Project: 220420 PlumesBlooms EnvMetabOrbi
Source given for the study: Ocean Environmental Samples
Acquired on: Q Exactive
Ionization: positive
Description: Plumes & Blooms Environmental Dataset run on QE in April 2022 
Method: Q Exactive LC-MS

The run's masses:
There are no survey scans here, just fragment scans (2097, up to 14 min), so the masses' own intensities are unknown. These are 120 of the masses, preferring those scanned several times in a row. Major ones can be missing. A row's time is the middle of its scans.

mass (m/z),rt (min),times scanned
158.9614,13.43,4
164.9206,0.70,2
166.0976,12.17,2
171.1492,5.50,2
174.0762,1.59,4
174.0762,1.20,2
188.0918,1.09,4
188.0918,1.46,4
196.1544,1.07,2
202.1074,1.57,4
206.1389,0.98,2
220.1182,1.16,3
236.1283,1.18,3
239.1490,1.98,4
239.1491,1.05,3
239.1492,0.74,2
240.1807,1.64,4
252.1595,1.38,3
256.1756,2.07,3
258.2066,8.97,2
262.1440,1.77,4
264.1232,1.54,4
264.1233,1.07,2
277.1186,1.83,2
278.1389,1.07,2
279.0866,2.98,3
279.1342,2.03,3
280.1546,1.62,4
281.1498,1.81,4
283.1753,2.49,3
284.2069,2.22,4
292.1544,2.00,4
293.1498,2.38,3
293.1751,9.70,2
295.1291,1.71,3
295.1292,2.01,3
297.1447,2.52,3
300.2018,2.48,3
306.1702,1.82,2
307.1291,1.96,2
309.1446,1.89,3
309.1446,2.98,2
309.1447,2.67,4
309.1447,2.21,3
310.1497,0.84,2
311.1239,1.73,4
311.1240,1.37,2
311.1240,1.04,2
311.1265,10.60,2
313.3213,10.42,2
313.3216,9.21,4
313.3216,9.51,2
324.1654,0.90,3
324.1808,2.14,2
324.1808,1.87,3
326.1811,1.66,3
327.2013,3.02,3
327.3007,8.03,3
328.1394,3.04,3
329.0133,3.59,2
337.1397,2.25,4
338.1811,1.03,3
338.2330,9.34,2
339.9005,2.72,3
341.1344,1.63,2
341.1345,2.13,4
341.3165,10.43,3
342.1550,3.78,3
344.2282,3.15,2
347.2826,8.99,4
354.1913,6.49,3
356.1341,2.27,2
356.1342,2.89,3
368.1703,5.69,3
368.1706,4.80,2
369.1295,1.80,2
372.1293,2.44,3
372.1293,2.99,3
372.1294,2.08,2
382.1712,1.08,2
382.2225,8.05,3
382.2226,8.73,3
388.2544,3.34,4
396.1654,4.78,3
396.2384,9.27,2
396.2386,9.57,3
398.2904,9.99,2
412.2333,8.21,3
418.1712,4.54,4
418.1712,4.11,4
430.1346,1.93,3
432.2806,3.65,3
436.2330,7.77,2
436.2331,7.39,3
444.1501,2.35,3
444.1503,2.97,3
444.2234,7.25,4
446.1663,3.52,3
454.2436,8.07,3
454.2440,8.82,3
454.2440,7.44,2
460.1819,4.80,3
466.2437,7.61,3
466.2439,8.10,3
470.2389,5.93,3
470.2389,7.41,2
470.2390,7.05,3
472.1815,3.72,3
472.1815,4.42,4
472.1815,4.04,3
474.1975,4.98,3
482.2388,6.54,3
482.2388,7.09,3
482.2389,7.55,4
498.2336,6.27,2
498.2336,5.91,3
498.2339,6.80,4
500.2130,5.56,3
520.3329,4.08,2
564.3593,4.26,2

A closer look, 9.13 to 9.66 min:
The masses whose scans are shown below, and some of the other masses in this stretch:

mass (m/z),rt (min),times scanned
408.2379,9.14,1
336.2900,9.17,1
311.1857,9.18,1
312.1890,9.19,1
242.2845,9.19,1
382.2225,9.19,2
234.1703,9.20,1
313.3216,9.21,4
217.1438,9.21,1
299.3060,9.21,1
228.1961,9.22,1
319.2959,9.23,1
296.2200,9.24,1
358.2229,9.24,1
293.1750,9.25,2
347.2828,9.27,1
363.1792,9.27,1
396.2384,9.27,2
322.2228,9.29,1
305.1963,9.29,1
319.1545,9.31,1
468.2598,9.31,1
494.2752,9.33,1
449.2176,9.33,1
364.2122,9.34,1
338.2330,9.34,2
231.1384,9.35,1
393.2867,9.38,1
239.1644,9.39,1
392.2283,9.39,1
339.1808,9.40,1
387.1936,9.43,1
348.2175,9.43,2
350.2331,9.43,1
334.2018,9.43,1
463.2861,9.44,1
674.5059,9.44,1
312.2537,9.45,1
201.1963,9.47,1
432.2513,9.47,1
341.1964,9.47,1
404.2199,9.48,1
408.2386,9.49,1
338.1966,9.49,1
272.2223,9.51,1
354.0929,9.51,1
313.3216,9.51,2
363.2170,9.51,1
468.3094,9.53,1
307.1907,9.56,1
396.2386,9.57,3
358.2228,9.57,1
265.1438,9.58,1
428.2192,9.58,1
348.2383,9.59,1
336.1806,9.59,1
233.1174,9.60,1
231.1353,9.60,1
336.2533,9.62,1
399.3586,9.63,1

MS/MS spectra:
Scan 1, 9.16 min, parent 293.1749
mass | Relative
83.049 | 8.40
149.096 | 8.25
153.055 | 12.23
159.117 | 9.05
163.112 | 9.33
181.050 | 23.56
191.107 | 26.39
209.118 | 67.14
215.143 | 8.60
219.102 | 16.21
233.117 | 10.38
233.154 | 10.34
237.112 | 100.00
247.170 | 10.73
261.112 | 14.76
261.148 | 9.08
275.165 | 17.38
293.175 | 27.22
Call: Composition C17H25O4+; not identified further.
Assigned peaks:
  m/z 293.175 precursor
  m/z 275.165 C17H23O3+ (H2O lost)
  m/z 261.148 C16H21O3+ (CH4O lost)
  m/z 247.170 C16H23O2+ (CH2O2 lost)
  m/z 237.112 C13H17O4+ (C4H8 lost)
  m/z 233.154 C15H21O2+ (C2H4O2 lost)
  m/z 233.117 C14H17O3+ (C3H8O lost)
  m/z 219.102 C13H15O3+ (C4H10O lost)
  m/z 215.143 C15H19O+ (C2H6O3 lost)
  m/z 209.118 C12H17O3+ (C5H8O lost)
  m/z 191.107 C12H15O2+
  m/z 181.050 C9H9O4+
  m/z 163.112 C11H15O+
  m/z 159.117 C12H15+
  m/z 153.055 C8H9O3+
  m/z 149.096 C10H13O+
  m/z 83.049 C5H7O+

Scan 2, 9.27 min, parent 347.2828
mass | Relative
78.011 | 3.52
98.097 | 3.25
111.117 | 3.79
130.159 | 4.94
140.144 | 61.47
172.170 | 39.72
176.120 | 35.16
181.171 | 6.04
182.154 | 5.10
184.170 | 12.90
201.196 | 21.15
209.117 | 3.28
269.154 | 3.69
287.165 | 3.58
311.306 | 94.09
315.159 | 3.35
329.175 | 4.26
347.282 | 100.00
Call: Mass differences fit HCl to 311.306. Small ions: 172.170 C10H22NO+, 140.144 C9H18N+, 130.159 C8H20N+.

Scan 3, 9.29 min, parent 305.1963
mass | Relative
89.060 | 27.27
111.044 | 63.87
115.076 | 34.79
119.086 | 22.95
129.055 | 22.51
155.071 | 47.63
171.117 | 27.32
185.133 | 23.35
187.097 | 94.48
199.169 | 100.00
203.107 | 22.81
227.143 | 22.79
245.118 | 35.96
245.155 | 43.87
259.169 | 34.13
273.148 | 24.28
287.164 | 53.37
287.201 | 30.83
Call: Likely formula C15H28O6 ([M+H]+, ion C15H29O6+). Likely class: Fatty Acyls.
Assigned peaks:
  m/z 203.107 C13H15O2+
  m/z 199.169 C12H23O2+
  m/z 187.097 C9H15O4+
  m/z 185.133 C14H17+
  m/z 171.117 C13H15+
  m/z 155.071 C8H11O3+
  m/z 129.055 C6H9O3+
  m/z 119.086 C9H11+
  m/z 115.076 C6H11O2+
  m/z 111.044 C6H7O2+
  m/z 89.060 C4H9O2+

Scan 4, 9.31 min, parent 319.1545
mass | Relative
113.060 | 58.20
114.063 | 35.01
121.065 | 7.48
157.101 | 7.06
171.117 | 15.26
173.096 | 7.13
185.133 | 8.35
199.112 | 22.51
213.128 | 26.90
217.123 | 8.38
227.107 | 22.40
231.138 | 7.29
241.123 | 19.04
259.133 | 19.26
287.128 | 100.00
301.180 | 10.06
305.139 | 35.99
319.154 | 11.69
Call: Composition C18H23O5+; not identified further.
Assigned peaks:
  m/z 319.154 precursor
  m/z 305.139 C17H21O5+ (CH2 lost)
  m/z 287.128 C17H19O4+ (CH4O lost)
  m/z 259.133 C16H19O3+ (C2H4O2 lost)
  m/z 241.123 C16H17O2+ (C2H6O3 lost)
  m/z 231.138 C15H19O2+ (C3H4O3 lost)
  m/z 227.107 C15H15O2+ (C3H8O3 lost)
  m/z 217.123 C14H17O2+
  m/z 213.128 C15H17O+
  m/z 199.112 C14H15O+
  m/z 185.133 C14H17+
  m/z 173.096 C12H13O+
  m/z 171.117 C13H15+
  m/z 157.101 C12H13+
  m/z 121.065 C8H9O+
  m/z 113.060 C6H9O2+

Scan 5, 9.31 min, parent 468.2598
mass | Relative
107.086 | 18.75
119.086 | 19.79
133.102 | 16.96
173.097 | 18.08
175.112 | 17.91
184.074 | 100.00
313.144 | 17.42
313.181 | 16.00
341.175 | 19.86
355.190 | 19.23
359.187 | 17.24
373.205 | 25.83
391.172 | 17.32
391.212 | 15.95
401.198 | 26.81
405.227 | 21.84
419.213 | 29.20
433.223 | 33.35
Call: Mass differences fit H2O + NH3 to 433.223. Small ions: 133.102 C10H13+, 119.086 C9H11+, 107.086 C8H11+.

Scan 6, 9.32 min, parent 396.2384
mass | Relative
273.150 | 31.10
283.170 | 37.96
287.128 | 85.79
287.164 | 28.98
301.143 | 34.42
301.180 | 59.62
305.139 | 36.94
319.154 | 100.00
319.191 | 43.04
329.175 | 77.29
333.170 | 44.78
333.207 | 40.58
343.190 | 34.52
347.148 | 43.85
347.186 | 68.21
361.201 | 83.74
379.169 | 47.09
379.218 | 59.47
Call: Likely formula C21H30O6 ([M+NH4]+, ion C21H34NO6+).
Assigned peaks:
  m/z 361.201 C21H29O5+ (H2O + NH3 lost)
  m/z 347.186 C20H27O5+
  m/z 343.190 C21H27O4+ (2 H2O + NH3 lost)
  m/z 333.207 C20H29O4+ (CH5NO2 lost)
  m/z 333.170 C19H25O5+
  m/z 329.175 C20H25O4+
  m/z 319.191 C19H27O4+ (C2H7NO2 lost)
  m/z 319.154 C18H23O5+
  m/z 301.180 C19H25O3+
  m/z 301.143 C18H21O4+
  m/z 287.164 C18H23O3+
  m/z 283.170 C19H23O2+

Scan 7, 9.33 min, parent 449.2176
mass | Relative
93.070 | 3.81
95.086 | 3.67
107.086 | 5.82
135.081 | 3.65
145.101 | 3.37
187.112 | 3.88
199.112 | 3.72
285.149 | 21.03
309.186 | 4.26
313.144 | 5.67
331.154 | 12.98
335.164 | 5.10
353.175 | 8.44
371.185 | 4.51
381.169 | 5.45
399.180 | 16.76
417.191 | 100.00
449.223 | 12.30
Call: Likely formula C24H32O8 ([M+H]+, ion C24H33O8+).
Assigned peaks:
  m/z 417.191 C23H29O7+ (CH4O lost)
  m/z 399.180 C23H27O6+
  m/z 381.169 C23H25O5+
  m/z 371.185 C22H27O5+ (C2H6O3 lost)
  m/z 353.175 C22H25O4+
  m/z 335.164 C22H23O3+
  m/z 331.154 C19H23O5+
  m/z 313.144 C19H21O4+
  m/z 309.186 C21H25O2+
  m/z 285.149 C18H21O3+
  m/z 107.086 C8H11+

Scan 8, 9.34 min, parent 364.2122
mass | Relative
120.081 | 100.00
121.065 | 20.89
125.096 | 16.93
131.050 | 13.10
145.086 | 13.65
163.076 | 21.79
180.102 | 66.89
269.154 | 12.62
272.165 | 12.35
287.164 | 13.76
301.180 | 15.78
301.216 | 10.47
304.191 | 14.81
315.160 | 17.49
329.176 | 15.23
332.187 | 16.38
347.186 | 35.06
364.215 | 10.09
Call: Composition C20H30NO5+; not identified further. Likely class: Carboxylic acids and derivatives.
Assigned peaks:
  m/z 364.215 precursor
  m/z 347.186 C20H27O5+ (NH3 lost)
  m/z 332.187 C19H26NO4+ (CH4O lost)
  m/z 329.176 C20H25O4+ (H2O + NH3 lost)
  m/z 315.160 C19H23O4+
  m/z 304.191 C18H26NO3+ (C2H4O2 lost)
  m/z 301.180 C19H25O3+ (CH5NO2 lost)
  m/z 287.164 C18H23O3+ (C2H7NO2 lost)
  m/z 272.165 C17H22NO2+ (C3H8O3 lost)
  m/z 269.154 C18H21O2+
  m/z 180.102 C10H14NO2+
  m/z 163.076 C10H11O2+
  m/z 145.086 C7H13O3+
  m/z 131.050 C9H7O+
  m/z 125.096 C8H13O+
  m/z 121.065 C8H9O+
  m/z 120.081 C8H10N+

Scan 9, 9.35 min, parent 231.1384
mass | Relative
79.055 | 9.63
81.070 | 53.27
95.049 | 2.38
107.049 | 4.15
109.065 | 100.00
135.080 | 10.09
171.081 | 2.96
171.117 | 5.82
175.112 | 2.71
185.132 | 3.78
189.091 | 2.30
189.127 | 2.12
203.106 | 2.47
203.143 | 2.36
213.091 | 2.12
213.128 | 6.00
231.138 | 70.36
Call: Composition C15H19O2+; not identified further.
Assigned peaks:
  m/z 231.138 precursor
  m/z 213.128 C15H17O+ (H2O lost)
  m/z 171.117 C13H15+ (C2H4O2 lost)
  m/z 135.080 C9H11O+ (C6H8O lost)
  m/z 109.065 C7H9O+
  m/z 107.049 C7H7O+
  m/z 81.070 C6H9+
  m/z 79.055 C6H7+

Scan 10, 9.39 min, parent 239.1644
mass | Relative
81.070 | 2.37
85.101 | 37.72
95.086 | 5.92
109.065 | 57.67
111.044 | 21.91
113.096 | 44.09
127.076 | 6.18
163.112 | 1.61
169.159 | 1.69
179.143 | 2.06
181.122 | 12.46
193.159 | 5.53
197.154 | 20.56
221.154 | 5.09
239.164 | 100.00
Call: Composition C14H23O3+; not identified further.
Assigned peaks:
  m/z 239.164 precursor
  m/z 221.154 C14H21O2+ (H2O lost)
  m/z 197.154 C12H21O2+ (C2H2O lost)
  m/z 193.159 C13H21O+ (CH2O2 lost)
  m/z 181.122 C11H17O2+ (C3H6O lost)
  m/z 127.076 C7H11O2+
  m/z 113.096 C7H13O+
  m/z 111.044 C6H7O2+
  m/z 109.065 C7H9O+
  m/z 95.086 C7H11+
  m/z 85.101 C6H13+
  m/z 81.070 C6H9+

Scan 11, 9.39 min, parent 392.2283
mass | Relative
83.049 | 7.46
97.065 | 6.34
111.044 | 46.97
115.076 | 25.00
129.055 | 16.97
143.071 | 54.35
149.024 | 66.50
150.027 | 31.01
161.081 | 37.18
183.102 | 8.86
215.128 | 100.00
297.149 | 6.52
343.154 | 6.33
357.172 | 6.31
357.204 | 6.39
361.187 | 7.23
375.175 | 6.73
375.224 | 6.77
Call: Likely formula C18H30O8 ([M+NH4]+, ion C18H34NO8+).
Assigned peaks:
  m/z 215.128 C11H19O4+
  m/z 183.102 C10H15O3+
  m/z 161.081 C7H13O4+
  m/z 149.024 C8H5O3+
  m/z 143.071 C7H11O3+
  m/z 129.055 C6H9O3+
  m/z 115.076 C6H11O2+
  m/z 111.044 C6H7O2+
  m/z 97.065 C6H9O+
  m/z 83.049 C5H7O+

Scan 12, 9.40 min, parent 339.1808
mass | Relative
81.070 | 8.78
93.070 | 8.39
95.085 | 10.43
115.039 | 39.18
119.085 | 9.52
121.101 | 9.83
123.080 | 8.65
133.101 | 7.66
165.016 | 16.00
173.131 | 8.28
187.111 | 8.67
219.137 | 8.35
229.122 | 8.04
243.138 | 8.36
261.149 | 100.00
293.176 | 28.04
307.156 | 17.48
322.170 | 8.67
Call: Tentative composition C18H27O6+.
Assigned peaks:
  m/z 293.176 C17H25O4+ (CH2O2 lost)
  m/z 261.149 C16H21O3+ (C2H6O3 lost)
  m/z 243.138 C16H19O2+
  m/z 229.122 C15H17O2+
  m/z 219.137 C14H19O2+
  m/z 133.101 C10H13+
  m/z 123.080 C8H11O+
  m/z 121.101 C9H13+
  m/z 119.085 C9H11+
  m/z 115.039 C5H7O3+
  m/z 95.085 C7H11+
  m/z 93.070 C7H9+
  m/z 81.070 C6H9+

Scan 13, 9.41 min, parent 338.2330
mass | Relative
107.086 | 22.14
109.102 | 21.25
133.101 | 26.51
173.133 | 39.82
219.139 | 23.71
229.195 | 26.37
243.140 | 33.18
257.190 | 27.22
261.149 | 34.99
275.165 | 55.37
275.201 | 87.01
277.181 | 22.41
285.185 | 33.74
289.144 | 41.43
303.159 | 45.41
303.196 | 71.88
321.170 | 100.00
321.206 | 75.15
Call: Likely formula C19H28O4 ([M+NH4]+, ion C19H32NO4+).
Assigned peaks:
  m/z 321.206 C19H29O4+ (NH3 lost)
  m/z 303.196 C19H27O3+ (H2O + NH3 lost)
  m/z 285.185 C19H25O2+ (2 H2O + NH3 lost)
  m/z 277.181 C17H25O3+ (C2H7NO lost)
  m/z 275.201 C18H27O2+ (CH5NO2 lost)
  m/z 275.165 C17H23O3+
  m/z 261.149 C16H21O3+
  m/z 257.190 C18H25O+
  m/z 229.195 C17H25+
  m/z 219.139 C14H19O2+
  m/z 173.133 C13H17+
  m/z 133.101 C10H13+
  m/z 109.102 C8H13+
  m/z 107.086 C8H11+

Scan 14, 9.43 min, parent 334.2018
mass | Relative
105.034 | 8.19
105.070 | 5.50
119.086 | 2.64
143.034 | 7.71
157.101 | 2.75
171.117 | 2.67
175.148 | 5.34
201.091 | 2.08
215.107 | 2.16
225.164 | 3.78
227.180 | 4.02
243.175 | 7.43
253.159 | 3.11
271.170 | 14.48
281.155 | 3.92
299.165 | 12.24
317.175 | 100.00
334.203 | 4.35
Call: Likely formula C19H24O4 ([M+NH4]+, ion C19H28NO4+).
Assigned peaks:
  m/z 334.203 precursor
  m/z 317.175 C19H25O4+ (NH3 lost)
  m/z 299.165 C19H23O3+ (H2O + NH3 lost)
  m/z 271.170 C18H23O2+ (CH5NO2 lost)
  m/z 243.175 C17H23O+ (C2H5NO3 lost)
  m/z 227.180 C17H23+
  m/z 175.148 C13H19+
  m/z 143.034 C6H7O4+
  m/z 105.070 C8H9+
  m/z 105.034 C7H5O+

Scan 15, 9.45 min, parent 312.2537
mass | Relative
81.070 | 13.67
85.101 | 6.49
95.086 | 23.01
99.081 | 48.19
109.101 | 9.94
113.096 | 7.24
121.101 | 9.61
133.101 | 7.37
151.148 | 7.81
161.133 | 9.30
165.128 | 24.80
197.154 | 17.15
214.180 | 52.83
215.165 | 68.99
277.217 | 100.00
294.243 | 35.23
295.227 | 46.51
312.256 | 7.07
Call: Composition C18H34NO3+; not identified further.
Assigned peaks:
  m/z 312.256 precursor
  m/z 295.227 C18H31O3+ (NH3 lost)
  m/z 294.243 C18H32NO2+ (H2O lost)
  m/z 277.217 C18H29O2+ (H2O + NH3 lost)
  m/z 215.165 C12H23O3+ (C6H11N lost)
  m/z 214.180 C12H24NO2+ (C6H10O lost)
  m/z 197.154 C12H21O2+
  m/z 165.128 C11H17O+
  m/z 161.133 C12H17+
  m/z 151.148 C11H19+
  m/z 133.101 C10H13+
  m/z 121.101 C9H13+
  m/z 113.096 C7H13O+
  m/z 109.101 C8H13+
  m/z 99.081 C6H11O+
  m/z 95.086 C7H11+
  m/z 85.101 C6H13+
  m/z 81.070 C6H9+

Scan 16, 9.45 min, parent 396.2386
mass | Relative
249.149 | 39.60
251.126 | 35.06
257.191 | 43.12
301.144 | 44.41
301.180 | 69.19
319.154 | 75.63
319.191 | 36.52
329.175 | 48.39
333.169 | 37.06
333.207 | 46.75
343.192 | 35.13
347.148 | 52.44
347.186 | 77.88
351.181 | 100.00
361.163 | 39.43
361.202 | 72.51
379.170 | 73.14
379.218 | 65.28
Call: Likely formula C21H30O6 ([M+NH4]+, ion C21H34NO6+).
Assigned peaks:
  m/z 361.202 C21H29O5+ (H2O + NH3 lost)
  m/z 351.181 C19H27O6+ (C2H7N lost)
  m/z 347.186 C20H27O5+
  m/z 343.192 C21H27O4+ (2 H2O + NH3 lost)
  m/z 333.207 C20H29O4+ (CH5NO2 lost)
  m/z 333.169 C19H25O5+
  m/z 329.175 C20H25O4+
  m/z 319.191 C19H27O4+ (C2H7NO2 lost)
  m/z 319.154 C18H23O5+
  m/z 301.180 C19H25O3+
  m/z 301.144 C18H21O4+
  m/z 257.191 C18H25O+
  m/z 249.149 C15H21O3+

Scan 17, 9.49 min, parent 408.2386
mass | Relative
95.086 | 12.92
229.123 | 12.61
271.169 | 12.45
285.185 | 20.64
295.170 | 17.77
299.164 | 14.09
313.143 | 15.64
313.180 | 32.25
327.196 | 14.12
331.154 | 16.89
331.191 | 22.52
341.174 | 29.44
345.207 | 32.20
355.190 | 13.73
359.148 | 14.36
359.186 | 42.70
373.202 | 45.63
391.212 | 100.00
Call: [M+NH4]+ of C22H30O6; a weak lead is COc1c(C(C)C)c(O)c(O)c2c1C(OC)C1OC(=O)C23CCCC(C)(C)C13 or something close to it.
Assigned peaks:
  m/z 391.212 C22H31O6+ (NH3 lost)
  m/z 373.202 C22H29O5+ (H2O + NH3 lost)
  m/z 359.186 C21H27O5+
  m/z 355.190 C22H27O4+ (2 H2O + NH3 lost)
  m/z 345.207 C21H29O4+ (CH5NO2 lost)
  m/z 341.174 C21H25O4+
  m/z 331.191 C20H27O4+ (C2H7NO2 lost)
  m/z 331.154 C19H23O5+
  m/z 327.196 C21H27O3+
  m/z 313.180 C20H25O3+
  m/z 313.143 C19H21O4+
  m/z 299.164 C19H23O3+
  m/z 295.170 C20H23O2+
  m/z 285.185 C19H25O2+
  m/z 271.169 C18H23O2+
  m/z 229.123 C15H17O2+
  m/z 95.086 C7H11+

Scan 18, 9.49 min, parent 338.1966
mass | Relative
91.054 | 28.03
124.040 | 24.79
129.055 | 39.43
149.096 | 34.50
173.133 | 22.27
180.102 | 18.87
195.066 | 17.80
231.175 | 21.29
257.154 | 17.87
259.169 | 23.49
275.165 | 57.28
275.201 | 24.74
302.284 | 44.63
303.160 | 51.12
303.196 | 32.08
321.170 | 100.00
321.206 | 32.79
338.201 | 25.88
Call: Composition C18H28NO5+; not identified further.
Assigned peaks:
  m/z 321.170 C18H25O5+ (NH3 lost)
  m/z 303.160 C18H23O4+ (H2O + NH3 lost)
  m/z 275.165 C17H23O3+ (CH5NO2 lost)
  m/z 259.169 C17H23O2+ (CH5NO3 lost)
  m/z 257.154 C17H21O2+
  m/z 231.175 C16H23O+
  m/z 195.066 C10H11O4+
  m/z 180.102 C10H14NO2+
  m/z 173.133 C13H17+
  m/z 149.096 C10H13O+
  m/z 129.055 C6H9O3+
  m/z 91.054 C7H7+

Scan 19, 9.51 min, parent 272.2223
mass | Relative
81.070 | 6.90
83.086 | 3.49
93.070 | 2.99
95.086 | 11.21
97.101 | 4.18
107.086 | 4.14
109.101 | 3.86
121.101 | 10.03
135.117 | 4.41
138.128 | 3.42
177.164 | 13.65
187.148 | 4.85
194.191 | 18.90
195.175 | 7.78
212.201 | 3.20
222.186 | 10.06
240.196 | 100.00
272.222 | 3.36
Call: Composition C15H30NO3+; not identified further.
Assigned peaks:
  m/z 272.222 precursor
  m/z 240.196 C14H26NO2+ (CH4O lost)
  m/z 222.186 C14H24NO+
  m/z 195.175 C13H23O+ (C2H7NO2 lost)
  m/z 194.191 C13H24N+ (C2H6O3 lost)
  m/z 187.148 C14H19+
  m/z 177.164 C13H21+
  m/z 135.117 C10H15+
  m/z 121.101 C9H13+
  m/z 107.086 C8H11+
  m/z 97.101 C7H13+
  m/z 95.086 C7H11+
  m/z 81.070 C6H9+

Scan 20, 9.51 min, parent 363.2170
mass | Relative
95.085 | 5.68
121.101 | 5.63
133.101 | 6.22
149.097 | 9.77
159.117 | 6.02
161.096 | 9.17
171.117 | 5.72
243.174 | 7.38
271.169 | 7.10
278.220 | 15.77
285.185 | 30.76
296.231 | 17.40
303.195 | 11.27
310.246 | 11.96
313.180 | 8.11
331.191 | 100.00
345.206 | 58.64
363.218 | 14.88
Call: Composition C21H31O5+; not identified further.
Assigned peaks:
  m/z 363.218 precursor
  m/z 345.206 C21H29O4+ (H2O lost)
  m/z 331.191 C20H27O4+ (CH4O lost)
  m/z 313.180 C20H25O3+
  m/z 303.195 C19H27O3+ (C2H4O2 lost)
  m/z 285.185 C19H25O2+ (C2H6O3 lost)
  m/z 271.169 C18H23O2+ (C3H8O3 lost)
  m/z 243.174 C17H23O+
  m/z 171.117 C13H15+
  m/z 161.096 C11H13O+
  m/z 159.117 C12H15+
  m/z 149.097 C10H13O+
  m/z 133.101 C10H13+
  m/z 121.101 C9H13+
  m/z 95.085 C7H11+

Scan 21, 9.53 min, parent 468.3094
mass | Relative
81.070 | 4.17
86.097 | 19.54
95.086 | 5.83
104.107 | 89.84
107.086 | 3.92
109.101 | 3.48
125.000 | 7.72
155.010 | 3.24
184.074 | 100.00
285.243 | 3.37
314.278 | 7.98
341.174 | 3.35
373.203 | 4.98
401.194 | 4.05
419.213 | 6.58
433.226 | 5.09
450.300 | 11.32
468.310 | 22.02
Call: LPC 14:0, C22H46NO7P, [M+H]+; lysophosphatidylcholine by its class-specific fragments.
Assigned peaks:
  m/z 468.310 precursor
  m/z 184.074 C5H15NO4P+
  m/z 125.000 C2H6O4P+
  m/z 104.107 C5H14NO+
  m/z 95.086 C7H11+
  m/z 86.097 C5H12N+
  m/z 81.070 C6H9+

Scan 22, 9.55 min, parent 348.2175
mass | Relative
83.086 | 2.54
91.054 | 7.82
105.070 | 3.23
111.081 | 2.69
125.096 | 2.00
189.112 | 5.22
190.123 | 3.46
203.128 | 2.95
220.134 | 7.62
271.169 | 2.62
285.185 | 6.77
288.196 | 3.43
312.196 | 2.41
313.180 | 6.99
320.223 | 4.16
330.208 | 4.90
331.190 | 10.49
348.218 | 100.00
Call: Composition C20H30NO4+; not identified further.
Assigned peaks:
  m/z 348.218 precursor
  m/z 320.223 C19H30NO3+ (CO lost)
  m/z 313.180 C20H25O3+ (H2O + NH3 lost)
  m/z 312.196 C20H26NO2+ (2 H2O lost)
  m/z 288.196 C18H26NO2+ (C2H4O2 lost)
  m/z 285.185 C19H25O2+ (CH5NO2 lost)
  m/z 271.169 C18H23O2+ (C2H7NO2 lost)
  m/z 220.134 C13H18NO2+
  m/z 203.128 C10H19O4+
  m/z 190.123 C12H16NO+
  m/z 189.112 C9H17O4+
  m/z 125.096 C8H13O+
  m/z 111.081 C7H11O+
  m/z 105.070 C8H9+
  m/z 91.054 C7H7+
  m/z 83.086 C6H11+

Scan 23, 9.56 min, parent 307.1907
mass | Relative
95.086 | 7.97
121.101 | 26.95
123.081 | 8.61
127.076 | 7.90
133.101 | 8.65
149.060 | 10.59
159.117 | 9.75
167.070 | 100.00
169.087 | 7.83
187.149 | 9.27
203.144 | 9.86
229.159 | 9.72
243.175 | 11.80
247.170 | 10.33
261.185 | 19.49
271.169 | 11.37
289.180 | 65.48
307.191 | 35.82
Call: Composition C18H27O4+; not identified further.
Assigned peaks:
  m/z 307.191 precursor
  m/z 289.180 C18H25O3+ (H2O lost)
  m/z 271.169 C18H23O2+ (2 H2O lost)
  m/z 261.185 C17H25O2+ (CH2O2 lost)
  m/z 247.170 C16H23O2+ (C2H4O2 lost)
  m/z 243.175 C17H23O+ (CH2O2 + H2O lost)
  m/z 229.159 C16H21O+ (C2H6O3 lost)
  m/z 203.144 C14H19O+
  m/z 187.149 C14H19+
  m/z 169.087 C9H13O3+
  m/z 167.070 C9H11O3+
  m/z 159.117 C12H15+
  m/z 149.060 C9H9O2+
  m/z 133.101 C10H13+
  m/z 127.076 C7H11O2+
  m/z 123.081 C8H11O+
  m/z 121.101 C9H13+
  m/z 95.086 C7H11+

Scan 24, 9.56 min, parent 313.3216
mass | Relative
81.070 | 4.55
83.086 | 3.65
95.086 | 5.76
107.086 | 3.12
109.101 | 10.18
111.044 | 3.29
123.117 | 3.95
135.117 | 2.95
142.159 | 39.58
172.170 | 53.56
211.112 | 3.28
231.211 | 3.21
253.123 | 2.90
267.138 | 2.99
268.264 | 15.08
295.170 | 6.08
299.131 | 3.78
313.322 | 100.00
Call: Likely formula C19H40N2O ([M+H]+, ion C19H41N2O+).
Assigned peaks:
  m/z 313.322 precursor
  m/z 268.264 C17H34NO+ (C2H7N lost)
  m/z 172.170 C10H22NO+
  m/z 142.159 C9H20N+
  m/z 135.117 C10H15+
  m/z 123.117 C9H15+
  m/z 109.101 C8H13+
  m/z 107.086 C8H11+
  m/z 95.086 C7H11+
  m/z 83.086 C6H11+
  m/z 81.070 C6H9+

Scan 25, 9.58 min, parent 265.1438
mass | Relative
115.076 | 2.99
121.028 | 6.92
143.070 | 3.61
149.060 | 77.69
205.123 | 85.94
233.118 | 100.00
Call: Composition C15H21O4+; not identified further. Likely class: Organooxygen compounds.
Assigned peaks:
  m/z 233.118 C14H17O3+ (CH4O lost)
  m/z 205.123 C13H17O2+ (C2H4O2 lost)
  m/z 149.060 C9H9O2+
  m/z 121.028 C7H5O2+

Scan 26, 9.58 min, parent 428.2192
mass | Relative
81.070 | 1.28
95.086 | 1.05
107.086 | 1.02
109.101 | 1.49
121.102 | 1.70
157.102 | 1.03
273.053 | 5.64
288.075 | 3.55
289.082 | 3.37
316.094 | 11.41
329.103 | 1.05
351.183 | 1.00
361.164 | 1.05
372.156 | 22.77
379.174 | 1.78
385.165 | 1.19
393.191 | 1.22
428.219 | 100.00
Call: Tentative formulas, best first: C21H35NO6P+, score 0.13. Mass differences fit C4H8 to 372.156. Small ions: 121.102 C9H13+, 109.101 C8H13+, 81.070 C6H9+.

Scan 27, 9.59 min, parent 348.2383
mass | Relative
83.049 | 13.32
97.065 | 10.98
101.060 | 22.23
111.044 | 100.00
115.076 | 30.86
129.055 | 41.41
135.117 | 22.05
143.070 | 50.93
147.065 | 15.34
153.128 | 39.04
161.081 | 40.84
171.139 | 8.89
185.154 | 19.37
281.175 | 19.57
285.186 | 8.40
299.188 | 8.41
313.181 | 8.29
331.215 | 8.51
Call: Likely formula C17H30O6 ([M+NH4]+, ion C17H34NO6+). Likely class: Fatty Acyls.
Assigned peaks:
  m/z 281.175 C16H25O4+
  m/z 185.154 C11H21O2+
  m/z 171.139 C10H19O2+
  m/z 161.081 C7H13O4+
  m/z 153.128 C10H17O+
  m/z 147.065 C6H11O4+
  m/z 143.070 C7H11O3+
  m/z 135.117 C10H15+
  m/z 129.055 C6H9O3+
  m/z 115.076 C6H11O2+
  m/z 111.044 C6H7O2+
  m/z 101.060 C5H9O2+
  m/z 97.065 C6H9O+
  m/z 83.049 C5H7O+

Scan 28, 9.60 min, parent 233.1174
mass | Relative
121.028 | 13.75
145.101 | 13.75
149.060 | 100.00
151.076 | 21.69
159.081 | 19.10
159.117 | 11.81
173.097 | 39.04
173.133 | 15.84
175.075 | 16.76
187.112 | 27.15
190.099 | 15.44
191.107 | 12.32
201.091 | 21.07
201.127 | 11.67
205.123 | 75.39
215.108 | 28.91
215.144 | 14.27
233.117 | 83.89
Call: Composition C14H17O3+; not identified further. Likely class: Organooxygen compounds.
Assigned peaks:
  m/z 233.117 precursor
  m/z 215.108 C14H15O2+ (H2O lost)
  m/z 205.123 C13H17O2+ (CO lost)
  m/z 201.091 C13H13O2+ (CH4O lost)
  m/z 191.107 C12H15O2+ (C2H2O lost)
  m/z 190.099 C12H14O2+•
  m/z 187.112 C13H15O+ (CH2O2 lost)
  m/z 175.075 C11H11O2+ (C3H6O lost)
  m/z 173.097 C12H13O+ (C2H4O2 lost)
  m/z 159.117 C12H15+ (C2H2O3 lost)
  m/z 159.081 C11H11O+ (C3H6O2 lost)
  m/z 151.076 C9H11O2+ (C5H6O lost)
  m/z 149.060 C9H9O2+ (C5H8O lost)
  m/z 145.101 C11H13+ (C3H4O3 lost)
  m/z 121.028 C7H5O2+

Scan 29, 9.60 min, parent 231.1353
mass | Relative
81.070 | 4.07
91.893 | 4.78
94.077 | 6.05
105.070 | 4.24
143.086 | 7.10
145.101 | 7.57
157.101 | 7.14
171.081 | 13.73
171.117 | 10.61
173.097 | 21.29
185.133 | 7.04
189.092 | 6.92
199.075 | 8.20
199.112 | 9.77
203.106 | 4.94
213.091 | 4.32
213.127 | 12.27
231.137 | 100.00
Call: Small ions: 157.101 C12H13+, 105.070 C8H9+, 81.070 C6H9+.

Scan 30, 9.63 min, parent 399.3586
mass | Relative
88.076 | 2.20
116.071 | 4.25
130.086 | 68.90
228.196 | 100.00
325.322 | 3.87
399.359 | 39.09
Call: Likely formula C23H46N2O3 ([M+H]+, ion C23H47N2O3+). Likely class: Carboxylic acids and derivatives.
Assigned peaks:
  m/z 399.359 precursor
  m/z 228.196 C13H26NO2+
  m/z 130.086 C6H12NO2+
  m/z 116.071 C5H10NO2+

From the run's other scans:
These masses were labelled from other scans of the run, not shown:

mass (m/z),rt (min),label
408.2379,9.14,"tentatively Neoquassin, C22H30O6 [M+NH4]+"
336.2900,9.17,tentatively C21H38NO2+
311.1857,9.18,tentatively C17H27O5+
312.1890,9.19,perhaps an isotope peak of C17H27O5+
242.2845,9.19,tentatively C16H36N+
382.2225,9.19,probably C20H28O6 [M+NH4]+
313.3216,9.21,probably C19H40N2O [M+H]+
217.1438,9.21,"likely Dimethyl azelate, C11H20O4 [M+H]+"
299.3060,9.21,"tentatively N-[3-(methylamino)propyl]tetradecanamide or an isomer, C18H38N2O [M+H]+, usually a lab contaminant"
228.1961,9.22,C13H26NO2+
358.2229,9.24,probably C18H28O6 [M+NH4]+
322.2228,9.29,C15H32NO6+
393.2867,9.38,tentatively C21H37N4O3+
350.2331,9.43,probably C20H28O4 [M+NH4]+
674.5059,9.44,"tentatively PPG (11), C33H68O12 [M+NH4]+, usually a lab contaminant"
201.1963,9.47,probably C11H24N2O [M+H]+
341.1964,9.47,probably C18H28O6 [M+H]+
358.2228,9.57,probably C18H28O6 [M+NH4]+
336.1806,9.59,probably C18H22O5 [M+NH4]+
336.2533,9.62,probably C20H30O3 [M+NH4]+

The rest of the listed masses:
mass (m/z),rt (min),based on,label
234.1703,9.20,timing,probably [M+NH4]+ of the molecule that gives 217.1438 (likely Dimethyl azelate)
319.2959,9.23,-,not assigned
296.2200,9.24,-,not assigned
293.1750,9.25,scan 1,C17H25O4+
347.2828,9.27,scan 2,not assigned
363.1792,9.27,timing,probably [M+Na]+ of the molecule that gives 358.2229 (C18H28O6)
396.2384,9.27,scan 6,probably C21H30O6 [M+NH4]+
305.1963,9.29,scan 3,probably C15H28O6 [M+H]+
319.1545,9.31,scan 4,C18H23O5+
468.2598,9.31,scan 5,not assigned
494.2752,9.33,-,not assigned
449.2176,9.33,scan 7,probably C24H32O8 [M+H]+
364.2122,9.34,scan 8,C20H30NO5+
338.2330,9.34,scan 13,probably C19H28O4 [M+NH4]+
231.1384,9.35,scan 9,C15H19O2+
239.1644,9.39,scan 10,C14H23O3+
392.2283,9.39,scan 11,probably C18H30O8 [M+NH4]+
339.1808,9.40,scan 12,tentatively C18H27O6+
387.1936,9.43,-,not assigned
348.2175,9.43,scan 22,C20H30NO4+
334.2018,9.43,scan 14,probably C19H24O4 [M+NH4]+
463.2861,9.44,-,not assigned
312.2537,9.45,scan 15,C18H34NO3+
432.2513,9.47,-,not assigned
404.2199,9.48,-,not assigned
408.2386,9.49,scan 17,"tentatively COc1c(C(C)C)c(O)c(O)c2c1C(OC)C1OC(=O)C23CCCC(C)(C)C13 or an isomer, C22H30O6 [M+NH4]+"
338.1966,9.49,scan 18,C18H28NO5+
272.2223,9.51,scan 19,C15H30NO3+
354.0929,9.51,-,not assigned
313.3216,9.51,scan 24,probably C19H40N2O [M+H]+
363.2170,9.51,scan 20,C21H31O5+
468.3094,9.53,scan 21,"LPC 14:0, C22H46NO7P [M+H]+"
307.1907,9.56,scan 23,C18H27O4+
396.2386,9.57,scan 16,probably C21H30O6 [M+NH4]+
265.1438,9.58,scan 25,C15H21O4+
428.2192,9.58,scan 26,not assigned
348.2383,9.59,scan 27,probably C17H30O6 [M+NH4]+
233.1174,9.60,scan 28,C14H17O3+
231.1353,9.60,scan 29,not assigned
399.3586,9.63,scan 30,probably C23H46N2O3 [M+H]+

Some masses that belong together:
- At 9.21 min, 2 masses probably come from one molecule, likely Dimethyl azelate (C11H20O4): 217.1438 [M+H]+ and 234.1703 [M+NH4]+.
- At 9.24 min, 2 masses probably come from one molecule, C18H28O6: 358.2229 [M+NH4]+ and 363.1792 [M+Na]+.